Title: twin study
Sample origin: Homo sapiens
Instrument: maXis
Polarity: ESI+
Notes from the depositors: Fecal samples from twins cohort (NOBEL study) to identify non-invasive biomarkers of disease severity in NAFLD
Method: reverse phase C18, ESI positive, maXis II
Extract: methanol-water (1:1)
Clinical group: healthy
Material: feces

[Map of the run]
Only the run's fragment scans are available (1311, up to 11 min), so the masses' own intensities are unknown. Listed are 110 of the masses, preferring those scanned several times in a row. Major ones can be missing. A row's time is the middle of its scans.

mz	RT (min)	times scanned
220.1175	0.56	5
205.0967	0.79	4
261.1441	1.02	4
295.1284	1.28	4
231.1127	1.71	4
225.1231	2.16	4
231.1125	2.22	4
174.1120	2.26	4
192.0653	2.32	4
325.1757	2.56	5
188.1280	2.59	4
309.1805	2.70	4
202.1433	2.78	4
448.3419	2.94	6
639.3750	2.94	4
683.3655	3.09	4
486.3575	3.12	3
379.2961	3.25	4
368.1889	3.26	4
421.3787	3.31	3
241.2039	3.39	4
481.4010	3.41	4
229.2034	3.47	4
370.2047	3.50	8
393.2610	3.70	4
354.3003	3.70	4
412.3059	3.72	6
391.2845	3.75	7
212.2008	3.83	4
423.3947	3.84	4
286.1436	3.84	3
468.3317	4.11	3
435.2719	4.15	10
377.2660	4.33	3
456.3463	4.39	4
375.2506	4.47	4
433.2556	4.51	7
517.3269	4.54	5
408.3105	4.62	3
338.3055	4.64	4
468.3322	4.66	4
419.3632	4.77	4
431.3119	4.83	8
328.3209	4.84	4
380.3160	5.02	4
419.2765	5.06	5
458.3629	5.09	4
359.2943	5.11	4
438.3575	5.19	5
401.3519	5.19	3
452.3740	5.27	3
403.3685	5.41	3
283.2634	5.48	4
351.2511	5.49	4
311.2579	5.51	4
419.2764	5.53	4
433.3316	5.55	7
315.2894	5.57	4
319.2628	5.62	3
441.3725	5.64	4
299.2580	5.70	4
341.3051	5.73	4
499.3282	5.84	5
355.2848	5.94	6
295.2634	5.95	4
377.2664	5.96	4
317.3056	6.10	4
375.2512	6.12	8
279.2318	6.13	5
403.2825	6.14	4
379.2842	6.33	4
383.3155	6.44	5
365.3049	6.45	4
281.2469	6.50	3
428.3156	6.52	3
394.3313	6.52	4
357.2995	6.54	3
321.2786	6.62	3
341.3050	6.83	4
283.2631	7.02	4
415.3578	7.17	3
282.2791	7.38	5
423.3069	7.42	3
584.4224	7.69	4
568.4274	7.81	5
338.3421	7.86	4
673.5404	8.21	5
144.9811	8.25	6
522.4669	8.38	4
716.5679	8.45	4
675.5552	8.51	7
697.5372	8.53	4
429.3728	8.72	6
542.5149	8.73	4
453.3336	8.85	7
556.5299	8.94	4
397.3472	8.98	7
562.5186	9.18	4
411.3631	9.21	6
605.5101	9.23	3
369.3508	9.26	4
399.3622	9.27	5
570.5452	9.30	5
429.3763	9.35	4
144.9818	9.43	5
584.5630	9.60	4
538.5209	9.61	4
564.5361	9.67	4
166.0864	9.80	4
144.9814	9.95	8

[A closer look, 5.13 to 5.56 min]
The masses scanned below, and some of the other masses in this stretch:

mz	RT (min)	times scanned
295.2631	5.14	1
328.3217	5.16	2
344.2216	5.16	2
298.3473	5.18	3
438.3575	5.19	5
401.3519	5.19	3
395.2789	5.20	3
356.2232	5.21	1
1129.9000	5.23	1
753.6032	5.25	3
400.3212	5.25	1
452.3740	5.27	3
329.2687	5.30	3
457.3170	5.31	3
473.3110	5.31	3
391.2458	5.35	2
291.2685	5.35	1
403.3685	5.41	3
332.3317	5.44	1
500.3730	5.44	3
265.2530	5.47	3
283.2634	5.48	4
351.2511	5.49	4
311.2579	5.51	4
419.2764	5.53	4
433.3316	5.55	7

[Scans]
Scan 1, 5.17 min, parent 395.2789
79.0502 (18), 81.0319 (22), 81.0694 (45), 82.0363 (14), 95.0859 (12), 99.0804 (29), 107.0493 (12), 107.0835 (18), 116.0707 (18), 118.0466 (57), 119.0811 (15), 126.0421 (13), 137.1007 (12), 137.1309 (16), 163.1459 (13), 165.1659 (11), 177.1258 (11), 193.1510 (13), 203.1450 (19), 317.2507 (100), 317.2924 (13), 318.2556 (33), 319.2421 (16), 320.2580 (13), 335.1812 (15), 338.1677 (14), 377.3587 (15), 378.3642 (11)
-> Tentative composition C23H39O5+.

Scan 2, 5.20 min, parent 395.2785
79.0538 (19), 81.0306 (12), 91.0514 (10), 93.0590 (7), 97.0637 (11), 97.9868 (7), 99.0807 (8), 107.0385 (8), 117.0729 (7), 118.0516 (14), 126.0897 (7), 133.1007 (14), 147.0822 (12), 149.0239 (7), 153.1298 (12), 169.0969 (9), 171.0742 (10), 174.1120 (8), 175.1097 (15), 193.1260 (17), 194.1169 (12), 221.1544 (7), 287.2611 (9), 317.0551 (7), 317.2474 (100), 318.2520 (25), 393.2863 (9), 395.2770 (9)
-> Tentative composition C23H39O5+. Estimated probability 0.78.
Peak formulas, by exact mass:
395.2770 precursor
317.2474 C21H33O2+ loss of C2H6O3
175.1097 C12H15O+
133.1007 C10H13+
99.0807 C6H11O+
97.0637 C6H9O+
79.0538 C6H7+

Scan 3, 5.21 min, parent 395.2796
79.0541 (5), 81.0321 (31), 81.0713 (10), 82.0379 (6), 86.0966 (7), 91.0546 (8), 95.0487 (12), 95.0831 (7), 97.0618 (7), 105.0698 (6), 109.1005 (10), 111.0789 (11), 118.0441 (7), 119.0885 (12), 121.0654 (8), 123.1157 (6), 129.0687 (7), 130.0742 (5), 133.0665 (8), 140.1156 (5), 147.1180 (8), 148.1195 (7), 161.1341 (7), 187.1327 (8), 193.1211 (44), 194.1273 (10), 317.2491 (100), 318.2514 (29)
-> Tentative composition C23H39O5+.

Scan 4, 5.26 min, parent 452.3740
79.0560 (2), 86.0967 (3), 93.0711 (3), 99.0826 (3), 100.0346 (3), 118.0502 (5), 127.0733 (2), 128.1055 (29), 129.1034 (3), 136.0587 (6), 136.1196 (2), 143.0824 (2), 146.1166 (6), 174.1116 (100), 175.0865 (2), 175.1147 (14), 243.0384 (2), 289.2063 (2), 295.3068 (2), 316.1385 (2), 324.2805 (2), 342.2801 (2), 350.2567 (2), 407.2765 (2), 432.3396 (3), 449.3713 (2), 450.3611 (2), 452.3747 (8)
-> Tentative composition C27H50NO4+. This scan alone may not settle the call. Estimated probability 0.74.
Peak formulas, by exact mass:
452.3747 precursor
174.1116 C8H16NO3+
146.1166 C7H16NO2+
136.0587 C4H10NO4+
128.1055 C7H14NO+
118.0502 C4H8NO3+

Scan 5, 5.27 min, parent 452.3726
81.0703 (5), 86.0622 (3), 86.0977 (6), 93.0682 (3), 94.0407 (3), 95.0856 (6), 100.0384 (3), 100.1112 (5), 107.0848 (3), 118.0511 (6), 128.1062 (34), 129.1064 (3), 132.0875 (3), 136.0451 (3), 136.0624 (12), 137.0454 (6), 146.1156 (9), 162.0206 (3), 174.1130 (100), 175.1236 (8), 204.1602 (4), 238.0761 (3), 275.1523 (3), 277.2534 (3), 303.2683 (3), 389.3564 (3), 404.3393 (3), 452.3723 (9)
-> Tentative composition C27H50NO4+. This scan alone may not settle the call.

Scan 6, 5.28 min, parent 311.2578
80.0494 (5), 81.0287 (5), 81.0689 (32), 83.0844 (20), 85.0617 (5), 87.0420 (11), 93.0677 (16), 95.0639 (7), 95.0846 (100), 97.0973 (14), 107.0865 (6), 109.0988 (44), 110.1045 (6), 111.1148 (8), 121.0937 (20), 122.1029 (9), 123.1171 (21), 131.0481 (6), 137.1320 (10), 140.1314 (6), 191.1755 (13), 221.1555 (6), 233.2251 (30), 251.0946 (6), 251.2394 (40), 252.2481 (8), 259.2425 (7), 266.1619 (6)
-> Composition C19H35O3+; not identified further. This scan alone may not settle the call. Estimated probability 0.94.
Peak formulas, by exact mass:
233.2251 C17H29+ loss of C2H6O3
137.1320 C10H17+
123.1171 C9H15+
95.0846 C7H11+
83.0844 C6H11+
81.0689 C6H9+

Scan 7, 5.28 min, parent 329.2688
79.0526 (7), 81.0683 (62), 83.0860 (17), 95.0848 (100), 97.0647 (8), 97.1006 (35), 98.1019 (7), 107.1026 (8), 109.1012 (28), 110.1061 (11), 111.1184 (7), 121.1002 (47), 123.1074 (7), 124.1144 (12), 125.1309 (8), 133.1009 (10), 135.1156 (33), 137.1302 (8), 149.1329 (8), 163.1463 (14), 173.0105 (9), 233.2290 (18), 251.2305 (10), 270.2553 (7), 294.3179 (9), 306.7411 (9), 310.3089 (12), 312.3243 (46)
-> Tentatively Avocadene 1-acetate, C=CCCCCCCCCCCCC(O)CC(O)COC(C)=O or a related isomer (C19H36O4, [M+H]+). Estimated probability 0.62. Class: Fatty Acyls.
Peak formulas, by exact mass:
163.1463 C12H19+
149.1329 C11H17+
135.1156 C10H15+
133.1009 C10H13+
125.1309 C9H17+
121.1002 C9H13+
109.1012 C8H13+
97.1006 C7H13+
97.0647 C6H9O+
95.0848 C7H11+
83.0860 C6H11+

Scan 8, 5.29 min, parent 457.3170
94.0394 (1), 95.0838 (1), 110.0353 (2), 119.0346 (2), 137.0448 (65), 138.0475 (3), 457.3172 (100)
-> Tentative composition C26H41N4O3+. Estimated probability 0.56.
Peak formulas, by exact mass:
137.0448 C5H5N4O+

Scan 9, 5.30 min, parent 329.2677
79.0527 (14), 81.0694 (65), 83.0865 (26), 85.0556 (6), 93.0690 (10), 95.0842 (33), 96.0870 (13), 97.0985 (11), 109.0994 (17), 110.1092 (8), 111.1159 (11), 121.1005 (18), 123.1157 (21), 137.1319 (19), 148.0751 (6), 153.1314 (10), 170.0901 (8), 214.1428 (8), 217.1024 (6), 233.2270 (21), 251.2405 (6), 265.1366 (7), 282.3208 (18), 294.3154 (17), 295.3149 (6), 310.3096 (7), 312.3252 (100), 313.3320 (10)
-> Composition C19H37O4+; not identified further.

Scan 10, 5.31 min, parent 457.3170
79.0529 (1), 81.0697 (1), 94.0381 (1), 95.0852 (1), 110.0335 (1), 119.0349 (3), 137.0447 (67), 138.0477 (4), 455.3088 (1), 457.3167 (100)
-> Tentative composition C26H41N4O3+. Estimated probability 0.56.
Peak formulas, by exact mass:
457.3167 precursor
137.0447 C5H5N4O+
119.0349 C5H3N4+

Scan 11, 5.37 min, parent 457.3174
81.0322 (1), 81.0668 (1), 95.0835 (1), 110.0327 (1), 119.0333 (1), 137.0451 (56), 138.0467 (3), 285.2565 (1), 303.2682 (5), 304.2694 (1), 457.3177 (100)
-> Tentative composition C26H41N4O3+. Estimated probability 0.56.
Peak formulas, by exact mass:
457.3177 precursor
303.2682 C21H35O+
137.0451 C5H5N4O+

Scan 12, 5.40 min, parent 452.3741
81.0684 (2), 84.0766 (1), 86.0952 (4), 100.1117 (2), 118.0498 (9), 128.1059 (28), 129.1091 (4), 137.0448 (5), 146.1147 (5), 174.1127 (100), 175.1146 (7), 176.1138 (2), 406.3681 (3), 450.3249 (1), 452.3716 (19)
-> Tentative composition C27H50NO4+. This scan alone may not settle the call. Estimated probability 0.89.
Peak formulas, by exact mass:
452.3716 precursor
174.1127 C8H16NO3+
128.1059 C7H14NO+
118.0498 C4H8NO3+
86.0952 C5H12N+

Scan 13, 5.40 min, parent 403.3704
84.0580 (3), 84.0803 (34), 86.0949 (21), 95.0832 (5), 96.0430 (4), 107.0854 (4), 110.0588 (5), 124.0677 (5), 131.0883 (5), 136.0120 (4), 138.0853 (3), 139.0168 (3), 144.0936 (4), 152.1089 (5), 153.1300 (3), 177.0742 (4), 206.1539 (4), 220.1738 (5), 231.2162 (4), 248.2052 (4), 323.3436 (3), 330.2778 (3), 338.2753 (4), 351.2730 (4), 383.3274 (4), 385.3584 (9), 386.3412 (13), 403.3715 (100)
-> Neutral losses: NH3 to 386.3412, H2O to 385.3584. Ranked ion formulas (unconfirmed): C26H47N2O+, score 0.72. If right, neutral C26H46N2O, [M+H]+. If C26H47N2O+: peaks explained: 386.3412 C26H44NO+, 385.3584 C26H45N2+, 330.2778 C22H36NO+, 206.1539 C13H20NO+, 110.0588 C6H8NO+, 107.0854 C8H11+, 96.0430 C5H6NO+, 86.0949 C5H12N+, 84.0803 C5H10N+.

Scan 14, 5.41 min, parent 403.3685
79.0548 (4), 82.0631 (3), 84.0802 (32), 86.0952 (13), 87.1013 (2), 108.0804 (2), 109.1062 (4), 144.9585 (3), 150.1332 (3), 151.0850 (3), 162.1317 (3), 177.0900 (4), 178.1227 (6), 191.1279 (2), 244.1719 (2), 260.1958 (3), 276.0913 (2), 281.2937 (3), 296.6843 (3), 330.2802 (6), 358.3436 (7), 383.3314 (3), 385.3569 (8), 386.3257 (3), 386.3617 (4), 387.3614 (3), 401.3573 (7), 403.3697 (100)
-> Tentative composition C26H47N2O+. Estimated probability 0.55.
Peak formulas, by exact mass:
403.3697 precursor
386.3617 C26H46N2+•
385.3569 C26H45N2+ loss of H2O
358.3436 C25H44N+ loss of CH3NO
281.2937 C18H37N2+
178.1227 C11H16NO+
151.0850 C8H11N2O+
108.0804 C7H10N+
86.0952 C5H12N+
84.0802 C5H10N+
79.0548 C6H7+

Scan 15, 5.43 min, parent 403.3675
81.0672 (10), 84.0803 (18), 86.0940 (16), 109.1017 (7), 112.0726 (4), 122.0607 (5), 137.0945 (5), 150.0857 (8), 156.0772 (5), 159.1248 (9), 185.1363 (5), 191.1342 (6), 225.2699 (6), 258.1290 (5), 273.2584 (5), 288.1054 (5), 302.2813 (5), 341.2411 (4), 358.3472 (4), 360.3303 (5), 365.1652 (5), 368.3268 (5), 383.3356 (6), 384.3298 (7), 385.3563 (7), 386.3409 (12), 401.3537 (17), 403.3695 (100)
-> Tentative composition C26H47N2O+.

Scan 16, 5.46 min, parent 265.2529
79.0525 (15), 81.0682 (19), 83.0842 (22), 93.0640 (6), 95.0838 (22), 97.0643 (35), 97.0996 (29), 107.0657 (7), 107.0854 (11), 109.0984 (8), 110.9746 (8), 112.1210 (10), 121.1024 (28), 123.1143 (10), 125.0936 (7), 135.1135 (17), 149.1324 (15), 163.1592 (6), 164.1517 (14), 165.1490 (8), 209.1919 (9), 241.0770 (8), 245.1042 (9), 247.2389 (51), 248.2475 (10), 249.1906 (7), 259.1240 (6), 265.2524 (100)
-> Composition C18H33O+; not identified further. This scan alone may not settle the call.

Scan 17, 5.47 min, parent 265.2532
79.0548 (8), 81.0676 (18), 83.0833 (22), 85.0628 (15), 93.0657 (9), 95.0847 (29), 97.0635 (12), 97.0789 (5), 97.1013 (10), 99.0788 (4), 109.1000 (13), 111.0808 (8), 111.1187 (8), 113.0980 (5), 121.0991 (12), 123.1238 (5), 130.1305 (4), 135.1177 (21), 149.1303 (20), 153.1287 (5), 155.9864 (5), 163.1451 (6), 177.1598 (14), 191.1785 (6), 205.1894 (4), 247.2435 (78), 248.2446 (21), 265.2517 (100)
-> Composition C18H33O+; not identified further. This scan alone may not settle the call.

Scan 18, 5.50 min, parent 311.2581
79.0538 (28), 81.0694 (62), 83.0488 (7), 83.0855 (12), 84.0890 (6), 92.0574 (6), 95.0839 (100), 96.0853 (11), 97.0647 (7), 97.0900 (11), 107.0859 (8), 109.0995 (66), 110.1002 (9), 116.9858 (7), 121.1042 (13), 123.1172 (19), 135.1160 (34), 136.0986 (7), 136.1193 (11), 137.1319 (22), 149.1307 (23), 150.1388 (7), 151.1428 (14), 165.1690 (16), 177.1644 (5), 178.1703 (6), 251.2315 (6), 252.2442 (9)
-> Composition C19H35O3+; not identified further. Estimated probability 1.00. Class: Fatty Acyls.
Peak formulas, by exact mass:
149.1307 C11H17+
137.1319 C10H17+
135.1160 C10H15+
123.1172 C9H15+
109.0995 C8H13+
107.0859 C8H11+
97.0647 C6H9O+
83.0855 C6H11+
83.0488 C5H7O+
81.0694 C6H9+
79.0538 C6H7+

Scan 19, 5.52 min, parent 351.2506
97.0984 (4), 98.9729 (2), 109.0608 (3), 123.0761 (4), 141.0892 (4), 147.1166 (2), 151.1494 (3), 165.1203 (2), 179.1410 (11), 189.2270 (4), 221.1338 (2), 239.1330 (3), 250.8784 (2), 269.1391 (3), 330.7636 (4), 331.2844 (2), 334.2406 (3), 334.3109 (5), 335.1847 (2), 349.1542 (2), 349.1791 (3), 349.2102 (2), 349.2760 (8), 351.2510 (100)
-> Composition C19H36NaO4+; not identified further. Another ion of the same compound would help confirm this.

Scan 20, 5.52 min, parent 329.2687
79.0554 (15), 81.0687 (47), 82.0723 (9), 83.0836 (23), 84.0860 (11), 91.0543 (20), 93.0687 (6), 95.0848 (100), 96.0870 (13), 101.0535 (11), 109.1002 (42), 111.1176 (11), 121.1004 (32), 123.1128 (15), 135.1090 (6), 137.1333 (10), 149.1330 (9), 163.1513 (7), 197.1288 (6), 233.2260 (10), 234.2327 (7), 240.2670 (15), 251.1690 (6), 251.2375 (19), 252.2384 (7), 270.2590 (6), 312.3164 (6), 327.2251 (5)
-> Tentatively Avocadene 1-acetate, C=CCCCCCCCCCCCC(O)CC(O)COC(C)=O or a related isomer (C19H36O4, [M+H]+). Estimated probability 0.63. Class: Fatty Acyls.
Peak formulas, by exact mass:
251.2375 C17H31O+ loss of C2H6O3
233.2260 C17H29+
149.1330 C11H17+
121.1004 C9H13+
109.1002 C8H13+
95.0848 C7H11+
93.0687 C7H9+
91.0543 C7H7+
81.0687 C6H9+

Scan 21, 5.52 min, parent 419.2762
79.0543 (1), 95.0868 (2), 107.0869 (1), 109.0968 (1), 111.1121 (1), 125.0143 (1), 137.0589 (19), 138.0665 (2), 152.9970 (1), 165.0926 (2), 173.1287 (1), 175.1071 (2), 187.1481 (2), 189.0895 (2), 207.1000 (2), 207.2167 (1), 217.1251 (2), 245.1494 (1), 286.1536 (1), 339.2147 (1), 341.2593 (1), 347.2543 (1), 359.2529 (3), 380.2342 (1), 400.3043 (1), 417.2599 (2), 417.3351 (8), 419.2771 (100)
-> Neutral losses: C2H4O2 to 359.2529. Small ions: 79.0543 C6H7+.

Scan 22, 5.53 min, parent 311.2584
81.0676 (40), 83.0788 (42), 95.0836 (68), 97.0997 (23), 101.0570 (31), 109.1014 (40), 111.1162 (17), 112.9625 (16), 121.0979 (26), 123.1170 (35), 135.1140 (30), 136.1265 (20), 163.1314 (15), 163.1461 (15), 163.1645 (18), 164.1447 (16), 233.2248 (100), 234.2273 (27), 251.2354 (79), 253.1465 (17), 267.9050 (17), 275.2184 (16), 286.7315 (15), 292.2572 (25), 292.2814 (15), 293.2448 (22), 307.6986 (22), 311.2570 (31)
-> Composition C19H35O3+; not identified further. Some main peaks are unassigned, so the spectrum may be mixed.

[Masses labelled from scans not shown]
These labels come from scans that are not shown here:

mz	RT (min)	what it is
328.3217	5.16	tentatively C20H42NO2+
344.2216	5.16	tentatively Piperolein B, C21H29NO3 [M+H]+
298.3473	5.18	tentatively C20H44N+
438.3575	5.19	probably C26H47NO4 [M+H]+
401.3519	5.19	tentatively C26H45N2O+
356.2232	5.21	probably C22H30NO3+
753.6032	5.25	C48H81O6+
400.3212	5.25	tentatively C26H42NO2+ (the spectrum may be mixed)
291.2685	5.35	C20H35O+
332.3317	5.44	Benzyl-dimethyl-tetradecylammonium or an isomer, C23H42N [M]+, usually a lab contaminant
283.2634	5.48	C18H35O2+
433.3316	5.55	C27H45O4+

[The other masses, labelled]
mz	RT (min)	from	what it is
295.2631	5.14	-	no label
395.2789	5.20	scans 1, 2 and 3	tentatively C23H39O5+
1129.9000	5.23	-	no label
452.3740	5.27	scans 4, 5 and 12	tentatively C27H50NO4+
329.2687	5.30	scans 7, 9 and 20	tentatively Avocadene 1-acetate or an isomer, C19H36O4 [M+H]+
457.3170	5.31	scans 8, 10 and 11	tentatively C26H41N4O3+
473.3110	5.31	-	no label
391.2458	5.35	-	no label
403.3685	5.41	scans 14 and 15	tentatively C26H47N2O+
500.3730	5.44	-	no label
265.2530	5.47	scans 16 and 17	probably C18H33O+
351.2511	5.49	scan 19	probably C19H36NaO4+
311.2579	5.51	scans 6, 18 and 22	probably C19H35O3+
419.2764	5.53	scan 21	no label